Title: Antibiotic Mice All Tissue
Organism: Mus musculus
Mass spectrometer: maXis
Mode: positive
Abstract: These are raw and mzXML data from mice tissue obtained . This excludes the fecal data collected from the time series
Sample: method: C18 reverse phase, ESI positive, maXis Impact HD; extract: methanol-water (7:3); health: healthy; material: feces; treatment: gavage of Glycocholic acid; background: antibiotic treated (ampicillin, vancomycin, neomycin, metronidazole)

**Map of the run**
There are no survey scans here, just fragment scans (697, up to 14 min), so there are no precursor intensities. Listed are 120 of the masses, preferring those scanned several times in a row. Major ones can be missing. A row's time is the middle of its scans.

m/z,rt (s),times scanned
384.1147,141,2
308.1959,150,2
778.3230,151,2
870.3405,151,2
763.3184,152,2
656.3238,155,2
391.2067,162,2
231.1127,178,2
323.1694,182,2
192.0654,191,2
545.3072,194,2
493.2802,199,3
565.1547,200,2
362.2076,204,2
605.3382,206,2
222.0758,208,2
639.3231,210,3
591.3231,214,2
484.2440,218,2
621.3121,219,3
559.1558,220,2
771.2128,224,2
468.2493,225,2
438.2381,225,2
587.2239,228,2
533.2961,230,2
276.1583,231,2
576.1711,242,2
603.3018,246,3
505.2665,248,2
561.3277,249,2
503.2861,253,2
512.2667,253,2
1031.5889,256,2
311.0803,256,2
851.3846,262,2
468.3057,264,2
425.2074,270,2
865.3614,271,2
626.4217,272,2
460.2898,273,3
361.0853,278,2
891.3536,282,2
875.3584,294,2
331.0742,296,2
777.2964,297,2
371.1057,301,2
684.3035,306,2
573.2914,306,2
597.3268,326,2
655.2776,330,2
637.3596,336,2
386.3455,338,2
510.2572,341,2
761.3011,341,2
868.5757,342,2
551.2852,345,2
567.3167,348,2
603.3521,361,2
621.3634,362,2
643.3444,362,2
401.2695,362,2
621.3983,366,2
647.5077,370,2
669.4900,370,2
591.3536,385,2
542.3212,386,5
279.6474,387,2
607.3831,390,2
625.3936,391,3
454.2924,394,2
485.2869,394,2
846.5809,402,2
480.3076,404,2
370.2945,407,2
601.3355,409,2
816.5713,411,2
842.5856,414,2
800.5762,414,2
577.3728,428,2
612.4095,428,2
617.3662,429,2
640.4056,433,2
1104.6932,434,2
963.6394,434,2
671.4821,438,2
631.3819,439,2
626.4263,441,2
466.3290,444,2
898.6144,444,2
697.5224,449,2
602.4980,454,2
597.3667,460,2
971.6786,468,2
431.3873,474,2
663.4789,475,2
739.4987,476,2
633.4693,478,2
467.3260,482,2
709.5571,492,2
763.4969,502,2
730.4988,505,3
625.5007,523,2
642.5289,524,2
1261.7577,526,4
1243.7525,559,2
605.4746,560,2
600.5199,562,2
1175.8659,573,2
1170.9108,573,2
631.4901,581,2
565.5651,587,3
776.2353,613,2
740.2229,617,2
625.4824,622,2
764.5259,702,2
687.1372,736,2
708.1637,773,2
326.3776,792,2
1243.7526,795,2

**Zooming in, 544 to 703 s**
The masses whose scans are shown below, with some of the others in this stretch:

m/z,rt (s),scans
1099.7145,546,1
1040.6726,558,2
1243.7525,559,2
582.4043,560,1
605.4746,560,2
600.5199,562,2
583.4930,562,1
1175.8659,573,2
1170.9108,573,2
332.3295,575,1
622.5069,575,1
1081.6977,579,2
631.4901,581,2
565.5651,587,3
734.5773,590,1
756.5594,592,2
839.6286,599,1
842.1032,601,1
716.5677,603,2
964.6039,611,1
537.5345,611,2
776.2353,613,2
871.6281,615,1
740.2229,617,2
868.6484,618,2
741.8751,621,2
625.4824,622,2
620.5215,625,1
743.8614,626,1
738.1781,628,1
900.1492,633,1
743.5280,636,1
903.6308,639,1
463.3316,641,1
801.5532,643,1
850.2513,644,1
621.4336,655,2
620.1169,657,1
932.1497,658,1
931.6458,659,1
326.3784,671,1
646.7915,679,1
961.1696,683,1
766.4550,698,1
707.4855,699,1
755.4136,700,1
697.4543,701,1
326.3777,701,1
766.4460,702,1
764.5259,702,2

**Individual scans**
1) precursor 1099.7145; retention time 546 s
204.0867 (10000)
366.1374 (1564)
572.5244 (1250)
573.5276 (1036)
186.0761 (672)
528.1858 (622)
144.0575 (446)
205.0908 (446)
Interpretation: Ion formula probably C54H103N2O20+. Confidence 0.61.
Fragment ions:
  m/z 186.0761 C8H12NO4+
  m/z 204.0867 C8H14NO5+
  m/z 366.1374 C14H24NO10+

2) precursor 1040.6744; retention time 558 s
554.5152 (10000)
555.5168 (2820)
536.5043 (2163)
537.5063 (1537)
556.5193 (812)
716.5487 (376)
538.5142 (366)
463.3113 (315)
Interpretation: Ion formula probably C52H98NO19+. Some main peaks are unassigned, so the spectrum may be mixed.

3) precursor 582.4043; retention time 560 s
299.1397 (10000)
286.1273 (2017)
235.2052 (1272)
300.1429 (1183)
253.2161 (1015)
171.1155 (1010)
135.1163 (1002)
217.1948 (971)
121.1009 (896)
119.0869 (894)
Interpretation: By mass alone: 135.1163 C10H15+, 121.1009 C9H13+. Formula: undetermined. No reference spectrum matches.

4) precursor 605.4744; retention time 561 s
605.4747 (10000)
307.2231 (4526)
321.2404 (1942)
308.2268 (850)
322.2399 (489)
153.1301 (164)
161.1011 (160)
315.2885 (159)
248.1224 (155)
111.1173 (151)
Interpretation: C35H66NaO6+; most likely C35H66O6 as [M+Na]+. No structure assigned. This ion alone may not settle the call. Confidence 0.72.
Fragment ions:
  m/z 307.2231 C17H32NaO3+
  m/z 605.4747 C35H66NaO6+ (precursor)

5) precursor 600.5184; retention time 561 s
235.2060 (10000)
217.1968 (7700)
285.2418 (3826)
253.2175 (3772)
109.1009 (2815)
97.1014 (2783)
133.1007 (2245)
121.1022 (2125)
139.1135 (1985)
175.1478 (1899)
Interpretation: Appears at about the same time as scan 4, and together they fit one molecule, C35H66O6, as [M+Na]+ there and [M+NH4]+ here. The ion is then C35H70NO6+.
Fragment ions:
  m/z 97.1014 C7H13+
  m/z 109.1009 C8H13+
  m/z 133.1007 C10H13+
  m/z 175.1478 C13H19+
  m/z 235.2060 C16H27O+
  m/z 285.2418 C17H33O3+

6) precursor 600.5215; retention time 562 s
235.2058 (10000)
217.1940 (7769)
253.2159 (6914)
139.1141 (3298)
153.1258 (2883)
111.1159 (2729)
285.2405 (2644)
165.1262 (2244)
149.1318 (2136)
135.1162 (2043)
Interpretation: Comes out with scan 4, and the two masses fit one molecule, C35H66O6, as [M+Na]+ there and [M+NH4]+ here. So this ion is probably C35H70NO6+.
Fragment ions:
  m/z 111.1159 C8H15+
  m/z 135.1162 C10H15+
  m/z 149.1318 C11H17+
  m/z 165.1262 C11H17O+
  m/z 217.1940 C16H25+
  m/z 235.2058 C16H27O+
  m/z 253.2159 C16H29O2+
  m/z 285.2405 C17H33O3+

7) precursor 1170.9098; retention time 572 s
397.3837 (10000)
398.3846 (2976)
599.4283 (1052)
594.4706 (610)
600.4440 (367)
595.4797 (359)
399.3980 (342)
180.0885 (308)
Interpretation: Ion formula probably C70H124NO12+. This ion alone may not settle the call. Confidence 0.74.
Fragment ions:
  m/z 397.3837 C29H49+

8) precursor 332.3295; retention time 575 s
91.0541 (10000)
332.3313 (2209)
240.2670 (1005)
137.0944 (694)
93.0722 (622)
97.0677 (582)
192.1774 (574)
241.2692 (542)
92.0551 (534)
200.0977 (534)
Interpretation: [M]+ of C23H42N; a weak lead is Benzyl-dimethyl-tetradecylammonium, CCCCCCCCCCCCCC[N+](C)(C)Cc1ccccc1 or something close to it. Confidence 0.58. Likely class: Benzene and substituted derivatives.
Fragment ions:
  m/z 91.0541 C7H7+
  m/z 240.2670 C16H34N+ (loss of C7H8)
  m/z 332.3313 C23H42N+ (precursor)
Structure candidates for C23H42N [M]+, most likely first:
  Benzyl-dimethyl-tetradecylammonium, CCCCCCCCCCCCCC[N+](C)(C)Cc1ccccc1, p=0.34
  not listed, p=0.66

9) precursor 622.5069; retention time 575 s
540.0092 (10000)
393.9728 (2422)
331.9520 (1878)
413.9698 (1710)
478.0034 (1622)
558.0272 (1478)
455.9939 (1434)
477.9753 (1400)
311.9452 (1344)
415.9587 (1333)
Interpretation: Formula: undetermined. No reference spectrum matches.

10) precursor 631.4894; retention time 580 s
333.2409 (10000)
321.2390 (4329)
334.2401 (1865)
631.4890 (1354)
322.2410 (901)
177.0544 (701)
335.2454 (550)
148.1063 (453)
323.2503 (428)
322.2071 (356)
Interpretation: C37H68NaO6+; most likely C37H68O6 as [M+Na]+. No structure assigned. Confidence 0.87. Likely class: Fatty Acyls.
Fragment ions:
  m/z 177.0544 C10H9O3+
  m/z 321.2390 C18H34NaO3+
Structure candidates for C37H68O6 [M+Na]+, most likely first:
  CCCCCCC(O)CC=CCCCCCCCC(=O)OCOC(=O)CCCCCCCC=CCC(O)CCCCCC, p=0.35
  CCCCCC=CCC(O)CCCCCCCCC(=O)OCOC(=O)CCCCCCCCC(O)CC=CCCCCC, p=0.06
  not listed, p=0.59

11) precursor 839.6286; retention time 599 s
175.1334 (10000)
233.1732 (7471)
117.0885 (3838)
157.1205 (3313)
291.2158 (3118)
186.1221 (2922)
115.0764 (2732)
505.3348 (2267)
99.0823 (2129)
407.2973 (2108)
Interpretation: Formula: undetermined. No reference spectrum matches.

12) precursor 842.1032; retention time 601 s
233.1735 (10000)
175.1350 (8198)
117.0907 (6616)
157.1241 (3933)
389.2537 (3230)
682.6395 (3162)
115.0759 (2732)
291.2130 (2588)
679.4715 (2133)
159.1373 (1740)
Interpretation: By mass alone: 115.0759 C6H11O2+. Formula: undetermined. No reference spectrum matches.

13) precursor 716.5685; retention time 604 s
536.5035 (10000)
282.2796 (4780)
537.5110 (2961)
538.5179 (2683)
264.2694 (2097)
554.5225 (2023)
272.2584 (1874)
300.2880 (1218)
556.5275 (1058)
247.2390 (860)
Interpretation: C40H78NO9+; most likely C40H77NO9 as [M+H]+. No structure assigned. Confidence 0.94. Likely class: Sphingolipids.
Fragment ions:
  m/z 264.2694 C18H34N+
  m/z 272.2584 C16H34NO2+
  m/z 282.2796 C18H36NO+
  m/z 300.2880 C18H38NO2+
  m/z 536.5035 C34H66NO3+ (loss of C6H12O6)
  m/z 538.5179 C34H68NO3+ (loss of C6H10O6)
  m/z 556.5275 C34H70NO4+ (loss of C6H8O5)

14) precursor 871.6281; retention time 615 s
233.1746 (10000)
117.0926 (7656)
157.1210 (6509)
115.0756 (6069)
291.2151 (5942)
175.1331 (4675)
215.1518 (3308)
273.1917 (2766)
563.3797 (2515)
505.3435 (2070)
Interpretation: By mass alone: 115.0756 C6H11O2+. Formula: undetermined. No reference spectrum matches.

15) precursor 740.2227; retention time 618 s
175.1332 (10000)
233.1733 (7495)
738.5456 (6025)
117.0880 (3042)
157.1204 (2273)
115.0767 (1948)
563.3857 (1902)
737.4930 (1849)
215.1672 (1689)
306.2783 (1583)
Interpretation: Formula: undetermined. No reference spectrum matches.

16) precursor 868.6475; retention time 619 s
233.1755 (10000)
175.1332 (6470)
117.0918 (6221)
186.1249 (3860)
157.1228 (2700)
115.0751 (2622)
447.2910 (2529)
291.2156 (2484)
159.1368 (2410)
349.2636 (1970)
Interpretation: By mass alone: 157.1228 C9H17O2+, 115.0751 C6H11O2+. Formula: undetermined. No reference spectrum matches.

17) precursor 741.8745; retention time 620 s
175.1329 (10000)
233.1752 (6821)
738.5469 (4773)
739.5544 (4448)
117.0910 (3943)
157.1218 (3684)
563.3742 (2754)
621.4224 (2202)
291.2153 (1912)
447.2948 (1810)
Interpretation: By mass alone: 117.0910 C6H13O2+. Formula: undetermined. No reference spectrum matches.

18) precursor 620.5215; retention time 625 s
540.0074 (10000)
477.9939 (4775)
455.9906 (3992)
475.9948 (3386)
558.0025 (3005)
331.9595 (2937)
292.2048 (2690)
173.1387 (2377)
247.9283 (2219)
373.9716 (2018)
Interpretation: By mass alone: 173.1387 C7H17N4O+. Formula: undetermined. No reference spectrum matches.

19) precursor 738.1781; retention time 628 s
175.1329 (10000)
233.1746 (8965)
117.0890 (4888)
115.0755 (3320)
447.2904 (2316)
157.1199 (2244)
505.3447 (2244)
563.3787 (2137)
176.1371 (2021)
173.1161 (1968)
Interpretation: By mass alone: 115.0755 C6H11O2+. Formula: undetermined. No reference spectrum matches.

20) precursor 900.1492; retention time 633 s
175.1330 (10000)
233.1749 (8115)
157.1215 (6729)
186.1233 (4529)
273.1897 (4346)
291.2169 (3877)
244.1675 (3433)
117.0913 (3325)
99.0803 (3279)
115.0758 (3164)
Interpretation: By mass alone: 117.0913 C6H13O2+, 115.0758 C6H11O2+, 99.0803 C6H11O+. Formula: undetermined. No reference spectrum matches.

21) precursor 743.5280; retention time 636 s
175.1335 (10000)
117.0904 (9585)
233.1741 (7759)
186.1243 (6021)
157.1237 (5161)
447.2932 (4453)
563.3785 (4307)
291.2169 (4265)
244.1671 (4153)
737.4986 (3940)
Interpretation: Formula: undetermined. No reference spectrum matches.

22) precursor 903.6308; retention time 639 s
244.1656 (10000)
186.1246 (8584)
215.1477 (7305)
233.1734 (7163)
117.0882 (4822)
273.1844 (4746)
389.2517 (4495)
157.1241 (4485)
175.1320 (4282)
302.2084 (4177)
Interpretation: Formula: undetermined. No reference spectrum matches.

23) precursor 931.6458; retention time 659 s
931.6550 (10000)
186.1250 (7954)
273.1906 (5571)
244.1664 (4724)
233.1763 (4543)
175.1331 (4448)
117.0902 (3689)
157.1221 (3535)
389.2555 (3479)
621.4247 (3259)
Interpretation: By mass alone: 157.1221 C9H17O2+. Formula: undetermined. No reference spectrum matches.

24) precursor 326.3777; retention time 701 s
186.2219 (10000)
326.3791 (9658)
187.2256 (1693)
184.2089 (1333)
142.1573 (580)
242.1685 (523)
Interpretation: Composition C22H48N+; not identified further. Confidence 1.00. Likely class: Organonitrogen compounds.
Fragment ions:
  m/z 186.2219 C12H28N+ (loss of C10H20)
  m/z 326.3791 C22H48N+ (precursor)

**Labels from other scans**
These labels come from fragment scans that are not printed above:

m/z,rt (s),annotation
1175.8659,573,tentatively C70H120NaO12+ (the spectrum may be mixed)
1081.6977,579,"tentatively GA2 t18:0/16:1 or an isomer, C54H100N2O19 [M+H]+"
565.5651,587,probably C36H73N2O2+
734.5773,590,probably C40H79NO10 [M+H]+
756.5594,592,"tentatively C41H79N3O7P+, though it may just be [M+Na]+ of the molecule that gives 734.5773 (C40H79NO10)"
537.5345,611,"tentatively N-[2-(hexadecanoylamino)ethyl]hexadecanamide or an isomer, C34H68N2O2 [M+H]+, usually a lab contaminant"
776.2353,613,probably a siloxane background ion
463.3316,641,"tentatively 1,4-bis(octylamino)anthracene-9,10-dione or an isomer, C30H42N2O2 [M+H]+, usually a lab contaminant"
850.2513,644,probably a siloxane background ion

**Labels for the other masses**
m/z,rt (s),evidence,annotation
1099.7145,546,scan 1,tentatively C54H103N2O20+
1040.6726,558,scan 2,tentatively C52H98NO19+ (the spectrum may be mixed)
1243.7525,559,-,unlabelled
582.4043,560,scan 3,unlabelled
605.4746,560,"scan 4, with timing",probably [M+Na]+ of the molecule that gives 600.5199 (C35H66O6)
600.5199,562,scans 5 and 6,probably C35H66O6 [M+NH4]+
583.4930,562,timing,probably [M+H]+ of the molecule that gives 600.5199 (C35H66O6)
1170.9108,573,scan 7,tentatively C70H124NO12+
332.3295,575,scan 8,"tentatively Benzyl-dimethyl-tetradecylammonium or an isomer, C23H42N [M]+, usually a lab contaminant"
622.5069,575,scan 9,unlabelled
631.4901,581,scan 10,probably C37H68O6 [M+Na]+
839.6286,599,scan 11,unlabelled
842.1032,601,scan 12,unlabelled
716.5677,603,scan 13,probably C40H77NO9 [M+H]+
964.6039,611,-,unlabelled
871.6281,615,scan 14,unlabelled
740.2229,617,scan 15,unlabelled
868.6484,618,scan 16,unlabelled
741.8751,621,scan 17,unlabelled
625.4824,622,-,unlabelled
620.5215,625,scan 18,unlabelled
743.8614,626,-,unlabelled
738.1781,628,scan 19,unlabelled
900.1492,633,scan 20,unlabelled
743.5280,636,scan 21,unlabelled
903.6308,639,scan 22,unlabelled
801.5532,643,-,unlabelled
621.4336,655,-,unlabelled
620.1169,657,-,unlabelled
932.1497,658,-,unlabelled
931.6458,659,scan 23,unlabelled
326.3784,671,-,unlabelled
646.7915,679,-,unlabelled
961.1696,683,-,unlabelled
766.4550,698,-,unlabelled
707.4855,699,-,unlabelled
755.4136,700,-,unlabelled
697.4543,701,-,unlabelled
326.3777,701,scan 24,C22H48N+
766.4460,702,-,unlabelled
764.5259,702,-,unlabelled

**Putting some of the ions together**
- At 562 s, 3 masses probably come from one molecule, C35H66O6: 600.5199 [M+NH4]+, 583.4930 [M+H]+ and 605.4746 [M+Na]+.